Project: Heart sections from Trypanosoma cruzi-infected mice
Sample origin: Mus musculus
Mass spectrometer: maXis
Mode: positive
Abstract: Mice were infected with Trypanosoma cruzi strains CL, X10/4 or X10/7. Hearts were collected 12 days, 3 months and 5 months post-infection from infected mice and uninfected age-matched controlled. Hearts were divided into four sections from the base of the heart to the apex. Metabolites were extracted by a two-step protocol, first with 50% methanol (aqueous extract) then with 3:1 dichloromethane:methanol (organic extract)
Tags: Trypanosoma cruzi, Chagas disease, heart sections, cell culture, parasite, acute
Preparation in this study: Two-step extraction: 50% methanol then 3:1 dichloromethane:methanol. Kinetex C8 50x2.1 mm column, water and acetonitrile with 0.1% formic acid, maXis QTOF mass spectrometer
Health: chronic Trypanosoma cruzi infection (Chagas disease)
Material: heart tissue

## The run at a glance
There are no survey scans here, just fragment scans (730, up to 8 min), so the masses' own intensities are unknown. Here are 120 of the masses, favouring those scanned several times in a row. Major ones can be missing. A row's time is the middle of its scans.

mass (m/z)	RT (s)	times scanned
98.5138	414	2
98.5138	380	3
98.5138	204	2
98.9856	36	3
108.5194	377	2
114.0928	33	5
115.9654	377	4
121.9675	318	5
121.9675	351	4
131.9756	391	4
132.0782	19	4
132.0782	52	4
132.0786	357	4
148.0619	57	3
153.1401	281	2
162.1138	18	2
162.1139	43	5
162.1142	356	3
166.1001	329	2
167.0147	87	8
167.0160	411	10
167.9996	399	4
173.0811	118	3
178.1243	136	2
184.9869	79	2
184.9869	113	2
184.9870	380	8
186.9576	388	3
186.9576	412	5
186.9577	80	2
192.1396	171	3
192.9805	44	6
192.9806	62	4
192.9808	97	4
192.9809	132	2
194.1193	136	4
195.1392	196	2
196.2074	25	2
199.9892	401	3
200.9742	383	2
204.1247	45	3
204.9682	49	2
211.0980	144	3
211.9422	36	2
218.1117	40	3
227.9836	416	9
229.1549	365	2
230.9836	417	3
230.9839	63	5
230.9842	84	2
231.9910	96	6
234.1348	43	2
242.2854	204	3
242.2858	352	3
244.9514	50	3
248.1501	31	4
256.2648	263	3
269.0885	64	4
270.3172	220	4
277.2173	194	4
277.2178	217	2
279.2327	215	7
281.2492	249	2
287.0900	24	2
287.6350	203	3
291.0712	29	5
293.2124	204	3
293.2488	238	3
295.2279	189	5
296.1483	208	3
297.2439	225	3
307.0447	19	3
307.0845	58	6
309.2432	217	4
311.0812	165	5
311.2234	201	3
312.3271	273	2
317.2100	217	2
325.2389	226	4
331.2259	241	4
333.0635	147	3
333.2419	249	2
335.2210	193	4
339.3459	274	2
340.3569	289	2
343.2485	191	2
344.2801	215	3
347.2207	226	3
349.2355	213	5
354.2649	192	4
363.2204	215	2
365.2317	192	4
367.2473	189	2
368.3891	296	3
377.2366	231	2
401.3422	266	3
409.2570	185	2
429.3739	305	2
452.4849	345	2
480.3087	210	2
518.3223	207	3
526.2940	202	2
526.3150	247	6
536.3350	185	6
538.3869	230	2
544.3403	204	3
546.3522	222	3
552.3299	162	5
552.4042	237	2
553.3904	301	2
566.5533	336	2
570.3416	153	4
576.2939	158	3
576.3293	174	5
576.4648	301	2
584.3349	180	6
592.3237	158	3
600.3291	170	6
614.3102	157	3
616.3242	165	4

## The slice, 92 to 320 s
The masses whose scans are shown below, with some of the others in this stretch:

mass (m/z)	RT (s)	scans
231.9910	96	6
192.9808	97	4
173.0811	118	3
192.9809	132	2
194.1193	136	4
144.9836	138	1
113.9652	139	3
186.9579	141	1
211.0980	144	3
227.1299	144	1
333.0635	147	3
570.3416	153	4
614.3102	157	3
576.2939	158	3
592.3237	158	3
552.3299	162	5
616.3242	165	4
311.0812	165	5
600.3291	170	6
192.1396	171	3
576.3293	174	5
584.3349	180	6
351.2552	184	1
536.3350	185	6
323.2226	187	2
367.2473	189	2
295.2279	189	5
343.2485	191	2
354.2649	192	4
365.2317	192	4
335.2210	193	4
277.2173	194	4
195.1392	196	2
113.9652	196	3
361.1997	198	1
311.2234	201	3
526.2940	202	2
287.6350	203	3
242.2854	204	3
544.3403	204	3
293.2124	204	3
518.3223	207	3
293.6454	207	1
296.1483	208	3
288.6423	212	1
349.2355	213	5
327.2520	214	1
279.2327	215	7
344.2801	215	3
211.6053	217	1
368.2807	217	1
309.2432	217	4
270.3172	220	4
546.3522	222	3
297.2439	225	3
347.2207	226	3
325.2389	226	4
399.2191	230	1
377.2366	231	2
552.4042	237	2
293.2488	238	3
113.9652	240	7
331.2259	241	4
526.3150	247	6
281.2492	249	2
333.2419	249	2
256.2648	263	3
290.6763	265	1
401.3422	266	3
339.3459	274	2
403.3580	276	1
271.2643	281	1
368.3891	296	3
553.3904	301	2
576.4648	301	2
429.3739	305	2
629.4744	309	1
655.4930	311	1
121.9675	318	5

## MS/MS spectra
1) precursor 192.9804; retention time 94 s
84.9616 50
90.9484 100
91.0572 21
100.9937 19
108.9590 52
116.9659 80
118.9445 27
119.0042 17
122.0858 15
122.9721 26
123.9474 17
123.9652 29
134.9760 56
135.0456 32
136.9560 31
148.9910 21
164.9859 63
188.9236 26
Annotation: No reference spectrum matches. Ranked ion formulas (unconfirmed): C6H7ClO3P+, score 0.11. Losses from the precursor: CO to 164.9859, CO2 to 148.9910.

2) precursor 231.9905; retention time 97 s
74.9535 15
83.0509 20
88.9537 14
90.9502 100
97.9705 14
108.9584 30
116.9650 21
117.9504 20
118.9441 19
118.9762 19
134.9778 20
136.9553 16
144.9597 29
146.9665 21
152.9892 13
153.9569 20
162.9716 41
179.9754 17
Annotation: Likely inorganic or metal-containing ion. This scan alone may not settle the call. Confidence 0.78.

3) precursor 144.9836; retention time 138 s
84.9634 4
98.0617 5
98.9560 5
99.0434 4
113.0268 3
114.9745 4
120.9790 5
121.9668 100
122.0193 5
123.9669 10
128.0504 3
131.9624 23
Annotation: Likely inorganic or metal-containing ion. Confidence 0.80.

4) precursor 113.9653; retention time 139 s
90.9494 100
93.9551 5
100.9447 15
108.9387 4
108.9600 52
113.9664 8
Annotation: Reads as iron adduct ion (FeC2H4NO+). This scan alone may not settle the call. Confidence 0.91.

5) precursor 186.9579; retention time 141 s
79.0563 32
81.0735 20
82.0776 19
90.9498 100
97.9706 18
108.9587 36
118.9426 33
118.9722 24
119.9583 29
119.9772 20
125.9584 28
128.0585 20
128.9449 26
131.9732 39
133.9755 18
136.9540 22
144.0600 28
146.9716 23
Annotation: Likely inorganic or metal-containing ion. This scan alone may not settle the call. Confidence 0.78.

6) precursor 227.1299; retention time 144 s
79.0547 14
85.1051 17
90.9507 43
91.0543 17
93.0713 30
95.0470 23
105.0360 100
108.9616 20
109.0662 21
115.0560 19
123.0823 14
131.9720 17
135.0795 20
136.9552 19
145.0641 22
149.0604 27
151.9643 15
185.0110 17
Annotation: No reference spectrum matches. No formula scored well. Fragments with one fitting formula: 109.0662 C7H9O+, 93.0713 C7H9+, 79.0547 C6H7+.

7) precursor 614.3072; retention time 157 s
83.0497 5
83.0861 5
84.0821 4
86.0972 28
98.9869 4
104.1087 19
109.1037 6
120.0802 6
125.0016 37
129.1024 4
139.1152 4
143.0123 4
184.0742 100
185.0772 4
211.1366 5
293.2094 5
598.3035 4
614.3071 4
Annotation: Best ion formula, uncertain: C28H50NNaO10P+. Another ion of the same compound would help confirm this. Confidence 0.83.
Peaks:
  m/z 614.3071 precursor
  m/z 120.0802 C8H10N+
  m/z 104.1087 C5H14NO+
  m/z 86.0972 C5H12N+
  m/z 84.0821 C5H10N+
  m/z 83.0861 C6H11+
  m/z 83.0497 C5H7O+

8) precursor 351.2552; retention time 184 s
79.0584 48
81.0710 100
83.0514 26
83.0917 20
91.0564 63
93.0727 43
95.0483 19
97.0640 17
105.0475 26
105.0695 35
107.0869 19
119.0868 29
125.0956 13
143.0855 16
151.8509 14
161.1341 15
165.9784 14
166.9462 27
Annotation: Best ion formula, uncertain: C21H35O4+. Much of the strong signal is not assigned to this ion.

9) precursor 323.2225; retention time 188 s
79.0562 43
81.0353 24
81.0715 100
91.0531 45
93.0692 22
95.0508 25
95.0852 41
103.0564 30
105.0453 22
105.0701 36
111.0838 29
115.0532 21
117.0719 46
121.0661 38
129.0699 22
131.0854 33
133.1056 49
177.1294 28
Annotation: Composition C19H31O4+; not identified further. Much of the strong signal is not assigned to this ion.

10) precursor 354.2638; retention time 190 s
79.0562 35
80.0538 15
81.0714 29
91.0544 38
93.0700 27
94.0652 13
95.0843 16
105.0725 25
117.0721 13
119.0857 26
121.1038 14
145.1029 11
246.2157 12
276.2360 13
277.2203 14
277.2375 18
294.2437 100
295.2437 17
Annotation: Best ion formula, uncertain: C20H36NO4+. Confidence 0.84. Class: Fatty Acyls.
Peaks:
  m/z 294.2437 C18H32NO2+
  m/z 277.2375 C15H33O4+
  m/z 145.1029 C11H13+
  m/z 119.0857 C9H11+
  m/z 95.0843 C7H11+
  m/z 93.0700 C7H9+
  m/z 91.0544 C7H7+
  m/z 81.0714 C6H9+

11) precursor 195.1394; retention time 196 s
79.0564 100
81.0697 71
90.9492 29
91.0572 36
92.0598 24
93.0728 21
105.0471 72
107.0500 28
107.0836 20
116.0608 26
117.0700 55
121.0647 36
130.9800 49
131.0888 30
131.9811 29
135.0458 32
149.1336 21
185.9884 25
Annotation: Best ion formula, uncertain: C12H19O2+. Much of the strong signal is not assigned to this ion.

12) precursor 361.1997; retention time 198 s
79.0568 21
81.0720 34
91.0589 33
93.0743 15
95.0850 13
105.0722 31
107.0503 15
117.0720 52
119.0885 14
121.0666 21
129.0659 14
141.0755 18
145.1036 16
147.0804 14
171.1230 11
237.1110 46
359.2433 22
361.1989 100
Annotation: Composition C21H29O5+; not identified further. This scan alone may not settle the call. Much of the strong signal is not assigned to this ion.

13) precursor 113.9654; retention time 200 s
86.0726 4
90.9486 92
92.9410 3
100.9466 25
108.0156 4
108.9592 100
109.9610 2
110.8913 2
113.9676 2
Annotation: Reads as iron adduct ion (FeC2H4NO+). Confidence 0.96.

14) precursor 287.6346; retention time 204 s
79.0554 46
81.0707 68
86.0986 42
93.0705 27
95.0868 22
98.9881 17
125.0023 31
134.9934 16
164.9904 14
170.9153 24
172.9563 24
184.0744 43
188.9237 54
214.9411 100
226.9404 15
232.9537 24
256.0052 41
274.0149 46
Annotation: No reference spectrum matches. No formula scored well. Fragments with one fitting formula: 81.0707 C6H9+, 79.0554 C6H7+.

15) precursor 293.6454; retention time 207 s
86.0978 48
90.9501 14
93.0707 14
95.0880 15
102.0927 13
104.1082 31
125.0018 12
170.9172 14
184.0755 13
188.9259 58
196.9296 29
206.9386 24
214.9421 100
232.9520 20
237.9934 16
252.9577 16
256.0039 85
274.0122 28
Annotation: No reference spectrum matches. No formula scored well. Fragments with one fitting formula: 93.0707 C7H9+, 86.0978 C5H12N+.

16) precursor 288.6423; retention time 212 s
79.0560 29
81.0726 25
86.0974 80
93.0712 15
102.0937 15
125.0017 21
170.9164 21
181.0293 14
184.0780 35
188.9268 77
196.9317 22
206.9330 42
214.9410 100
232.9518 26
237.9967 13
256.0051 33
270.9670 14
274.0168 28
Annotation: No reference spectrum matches. No formula scored well. Fragments with one fitting formula: 86.0974 C5H12N+. Commonly read as 86.0974 (leucine or isoleucine immonium), though other structures fit.

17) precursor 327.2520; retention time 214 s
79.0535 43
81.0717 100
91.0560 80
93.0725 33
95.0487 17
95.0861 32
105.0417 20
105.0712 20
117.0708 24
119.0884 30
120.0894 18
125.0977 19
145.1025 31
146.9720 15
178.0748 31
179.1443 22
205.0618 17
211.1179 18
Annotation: Composition C19H35O4+; not identified further. This scan alone may not settle the call. Much of the strong signal is not assigned to this ion.

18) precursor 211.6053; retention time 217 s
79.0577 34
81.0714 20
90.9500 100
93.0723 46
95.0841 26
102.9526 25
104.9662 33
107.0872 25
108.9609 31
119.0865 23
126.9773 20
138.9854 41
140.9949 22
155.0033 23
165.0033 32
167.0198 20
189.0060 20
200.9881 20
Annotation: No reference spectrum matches. No formula scored well.

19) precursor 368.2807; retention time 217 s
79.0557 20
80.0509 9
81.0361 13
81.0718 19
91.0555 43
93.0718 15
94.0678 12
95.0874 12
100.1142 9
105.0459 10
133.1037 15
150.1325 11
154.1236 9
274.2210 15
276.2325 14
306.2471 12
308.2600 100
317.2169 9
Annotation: Composition C21H38NO4+; not identified further. This scan alone may not settle the call. Confidence 0.97.
Peaks:
  m/z 308.2600 C19H34NO2+
  m/z 276.2325 C18H30NO+
  m/z 154.1236 C9H16NO+
  m/z 91.0555 C7H7+
  m/z 79.0557 C6H7+

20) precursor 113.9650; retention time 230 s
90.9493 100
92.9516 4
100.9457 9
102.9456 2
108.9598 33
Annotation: Reads as iron adduct ion (FeC2H4NO+). This scan alone may not settle the call. Confidence 0.94.

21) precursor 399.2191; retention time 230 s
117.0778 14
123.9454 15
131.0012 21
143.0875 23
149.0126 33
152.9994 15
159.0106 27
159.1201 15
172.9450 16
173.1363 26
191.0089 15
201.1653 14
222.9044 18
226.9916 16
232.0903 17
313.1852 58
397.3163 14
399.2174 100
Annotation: Best ion formula, uncertain: C24H31O5+. This scan alone may not settle the call. Much of the strong signal is not assigned to this ion.

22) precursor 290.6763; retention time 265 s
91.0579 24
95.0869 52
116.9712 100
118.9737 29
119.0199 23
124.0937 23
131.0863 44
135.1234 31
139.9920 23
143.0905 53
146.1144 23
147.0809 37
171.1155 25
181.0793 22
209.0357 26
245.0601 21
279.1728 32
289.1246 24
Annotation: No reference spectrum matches. No formula scored well.

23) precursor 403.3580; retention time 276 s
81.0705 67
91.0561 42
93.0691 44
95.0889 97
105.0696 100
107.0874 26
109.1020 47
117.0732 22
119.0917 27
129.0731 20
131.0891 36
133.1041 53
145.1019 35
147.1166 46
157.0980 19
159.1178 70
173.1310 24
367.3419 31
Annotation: Composition C27H47O2+; not identified further. Much of the strong signal is not assigned to this ion.

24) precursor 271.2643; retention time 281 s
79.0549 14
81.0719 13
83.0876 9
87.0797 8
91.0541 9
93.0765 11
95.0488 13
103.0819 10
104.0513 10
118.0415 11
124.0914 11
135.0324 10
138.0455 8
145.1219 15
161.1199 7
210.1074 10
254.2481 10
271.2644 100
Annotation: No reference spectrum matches. No formula scored well.

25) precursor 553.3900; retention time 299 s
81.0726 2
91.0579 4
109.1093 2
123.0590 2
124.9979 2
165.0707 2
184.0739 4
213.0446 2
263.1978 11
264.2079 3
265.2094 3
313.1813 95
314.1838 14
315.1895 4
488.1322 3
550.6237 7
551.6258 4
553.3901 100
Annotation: Best ion formula, uncertain: C30H58NaO5S+. Confidence 0.67.
Peaks:
  m/z 553.3901 precursor
  m/z 263.1978 C15H28NaO2+
  m/z 91.0579 C4H11S+
Ranked candidates for C30H58O5S [M+Na]+:
  Didodecyl 3,3'-sulphinylbispropionate, CCCCCCCCCCCCOC(=O)CC[S+]([O-])CCC(=O)OCCCCCCCCCCCC (0.35)
  other (0.65)

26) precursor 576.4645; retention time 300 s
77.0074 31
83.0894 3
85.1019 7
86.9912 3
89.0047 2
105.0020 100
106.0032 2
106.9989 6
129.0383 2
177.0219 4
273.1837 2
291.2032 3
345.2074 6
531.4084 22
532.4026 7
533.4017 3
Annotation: Ion C32H66NO5S+, likely [M+NH4]+ of C32H62O5S; structure open. Confidence 0.77.
Peaks:
  m/z 532.4026 C29H58NO5S+
  m/z 531.4084 C30H59O5S+
  m/z 106.9989 C2H3O5+
  m/z 105.0020 C3H5O2S+
  m/z 85.1019 C6H13+

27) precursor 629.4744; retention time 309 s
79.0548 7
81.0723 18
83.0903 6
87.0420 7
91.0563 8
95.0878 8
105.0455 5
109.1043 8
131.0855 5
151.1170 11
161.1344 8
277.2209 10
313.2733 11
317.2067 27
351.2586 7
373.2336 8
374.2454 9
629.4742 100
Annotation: Best ion formula, uncertain: C37H66NaO6+. This spectrum alone may not be enough to confirm it.

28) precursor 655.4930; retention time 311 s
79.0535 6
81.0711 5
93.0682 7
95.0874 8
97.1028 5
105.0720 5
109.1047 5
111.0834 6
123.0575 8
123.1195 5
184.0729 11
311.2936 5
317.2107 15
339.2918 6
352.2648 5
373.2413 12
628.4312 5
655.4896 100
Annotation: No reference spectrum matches. No formula scored well. Fragments with one fitting formula: 97.1028 C7H13+, 81.0711 C6H9+.

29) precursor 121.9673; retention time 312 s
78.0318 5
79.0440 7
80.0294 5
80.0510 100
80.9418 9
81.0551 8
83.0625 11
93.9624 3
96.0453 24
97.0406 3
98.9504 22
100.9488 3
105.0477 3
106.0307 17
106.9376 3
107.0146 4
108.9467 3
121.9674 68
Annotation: Likely inorganic or metal-containing ion. This scan alone may not settle the call. Confidence 0.75.

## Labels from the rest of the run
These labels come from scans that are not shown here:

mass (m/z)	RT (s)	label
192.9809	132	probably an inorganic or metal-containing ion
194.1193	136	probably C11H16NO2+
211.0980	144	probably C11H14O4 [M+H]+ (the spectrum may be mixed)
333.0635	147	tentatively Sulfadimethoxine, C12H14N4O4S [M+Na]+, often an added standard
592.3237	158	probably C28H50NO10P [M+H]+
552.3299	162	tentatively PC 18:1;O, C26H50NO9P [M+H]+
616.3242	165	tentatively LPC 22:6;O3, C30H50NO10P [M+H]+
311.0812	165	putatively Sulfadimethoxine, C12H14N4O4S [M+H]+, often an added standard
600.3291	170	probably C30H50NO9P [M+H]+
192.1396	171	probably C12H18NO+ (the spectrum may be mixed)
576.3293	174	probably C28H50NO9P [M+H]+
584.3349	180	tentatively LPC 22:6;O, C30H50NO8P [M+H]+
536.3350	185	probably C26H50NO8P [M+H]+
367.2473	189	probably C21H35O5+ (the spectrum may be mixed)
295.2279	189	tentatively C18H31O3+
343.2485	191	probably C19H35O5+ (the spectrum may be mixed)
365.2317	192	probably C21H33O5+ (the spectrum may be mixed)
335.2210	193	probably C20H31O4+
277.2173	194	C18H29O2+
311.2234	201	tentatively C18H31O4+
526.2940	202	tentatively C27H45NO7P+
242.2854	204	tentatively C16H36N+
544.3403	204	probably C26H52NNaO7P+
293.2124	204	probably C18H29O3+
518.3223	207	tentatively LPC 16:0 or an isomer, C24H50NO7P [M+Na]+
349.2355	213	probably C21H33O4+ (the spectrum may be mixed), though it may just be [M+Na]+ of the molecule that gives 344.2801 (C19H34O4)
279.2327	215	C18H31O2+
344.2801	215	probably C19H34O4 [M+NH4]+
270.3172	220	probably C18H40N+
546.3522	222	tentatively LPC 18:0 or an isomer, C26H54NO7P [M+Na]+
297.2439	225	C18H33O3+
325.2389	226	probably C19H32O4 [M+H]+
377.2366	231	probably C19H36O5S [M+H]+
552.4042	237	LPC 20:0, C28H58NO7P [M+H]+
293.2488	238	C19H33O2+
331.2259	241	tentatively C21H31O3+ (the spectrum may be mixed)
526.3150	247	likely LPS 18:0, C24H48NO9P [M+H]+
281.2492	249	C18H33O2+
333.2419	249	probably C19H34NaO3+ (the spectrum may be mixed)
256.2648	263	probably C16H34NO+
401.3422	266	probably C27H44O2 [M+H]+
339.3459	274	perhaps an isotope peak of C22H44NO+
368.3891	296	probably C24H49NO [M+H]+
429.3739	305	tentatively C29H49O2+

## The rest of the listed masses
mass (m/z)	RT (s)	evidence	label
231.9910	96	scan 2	probably an inorganic or metal-containing ion
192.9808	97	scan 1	no label
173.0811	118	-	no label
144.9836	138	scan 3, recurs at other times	probably an inorganic or metal-containing ion (perhaps background, or a peak's tail)
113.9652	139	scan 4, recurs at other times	probably an iron adduct ion (perhaps background, or a peak's tail)
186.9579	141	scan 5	probably an inorganic or metal-containing ion
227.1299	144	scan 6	no label
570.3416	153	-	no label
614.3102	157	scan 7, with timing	probably [M+Na]+ of the molecule that gives 592.3237 (C28H50NO10P)
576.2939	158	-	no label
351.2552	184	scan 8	tentatively C21H35O4+ (the spectrum may be mixed)
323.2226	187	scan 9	probably C19H31O4+ (the spectrum may be mixed)
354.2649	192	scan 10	tentatively C20H36NO4+
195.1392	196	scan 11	tentatively C12H19O2+ (the spectrum may be mixed)
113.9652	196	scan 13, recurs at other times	probably an iron adduct ion (perhaps background, or a peak's tail)
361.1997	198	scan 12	probably C21H29O5+ (the spectrum may be mixed)
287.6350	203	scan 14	no label
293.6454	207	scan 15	no label
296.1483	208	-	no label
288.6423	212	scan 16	no label
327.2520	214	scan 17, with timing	probably [M+H]+ of the molecule that gives 344.2801 (C19H34O4)
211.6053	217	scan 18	no label
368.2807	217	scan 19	probably C21H38NO4+
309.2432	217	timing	probably [M+H-H2O]+ of the molecule that gives 344.2801 (C19H34O4)
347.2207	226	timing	probably [M+Na]+ of the molecule that gives 325.2389 (C19H32O4)
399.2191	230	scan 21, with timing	tentatively C24H31O5+ (the spectrum may be mixed), though it may just be [M+Na]+ of the molecule that gives 377.2366 (C19H36O5S)
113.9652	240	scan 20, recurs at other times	probably an iron adduct ion (perhaps background, or a peak's tail)
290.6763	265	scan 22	no label
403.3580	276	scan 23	probably C27H47O2+ (the spectrum may be mixed)
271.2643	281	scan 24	no label
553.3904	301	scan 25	tentatively C30H58NaO5S+
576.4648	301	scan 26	probably C32H62O5S [M+NH4]+
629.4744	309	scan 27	tentatively C37H66NaO6+
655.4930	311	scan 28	no label
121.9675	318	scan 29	probably an inorganic or metal-containing ion

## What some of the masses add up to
- At 158 s, 2 masses probably come from one molecule, C28H50NO10P: 592.3237 [M+H]+ and 614.3102 [M+Na]+.
- At 215 s, 3 masses probably come from one molecule, C19H34O4: 344.2801 [M+NH4]+, 327.2520 [M+H]+ and 309.2432 [M+H-H2O]+.
- At 226 s, 2 masses probably come from one molecule, C19H32O4: 325.2389 [M+H]+ and 347.2207 [M+Na]+.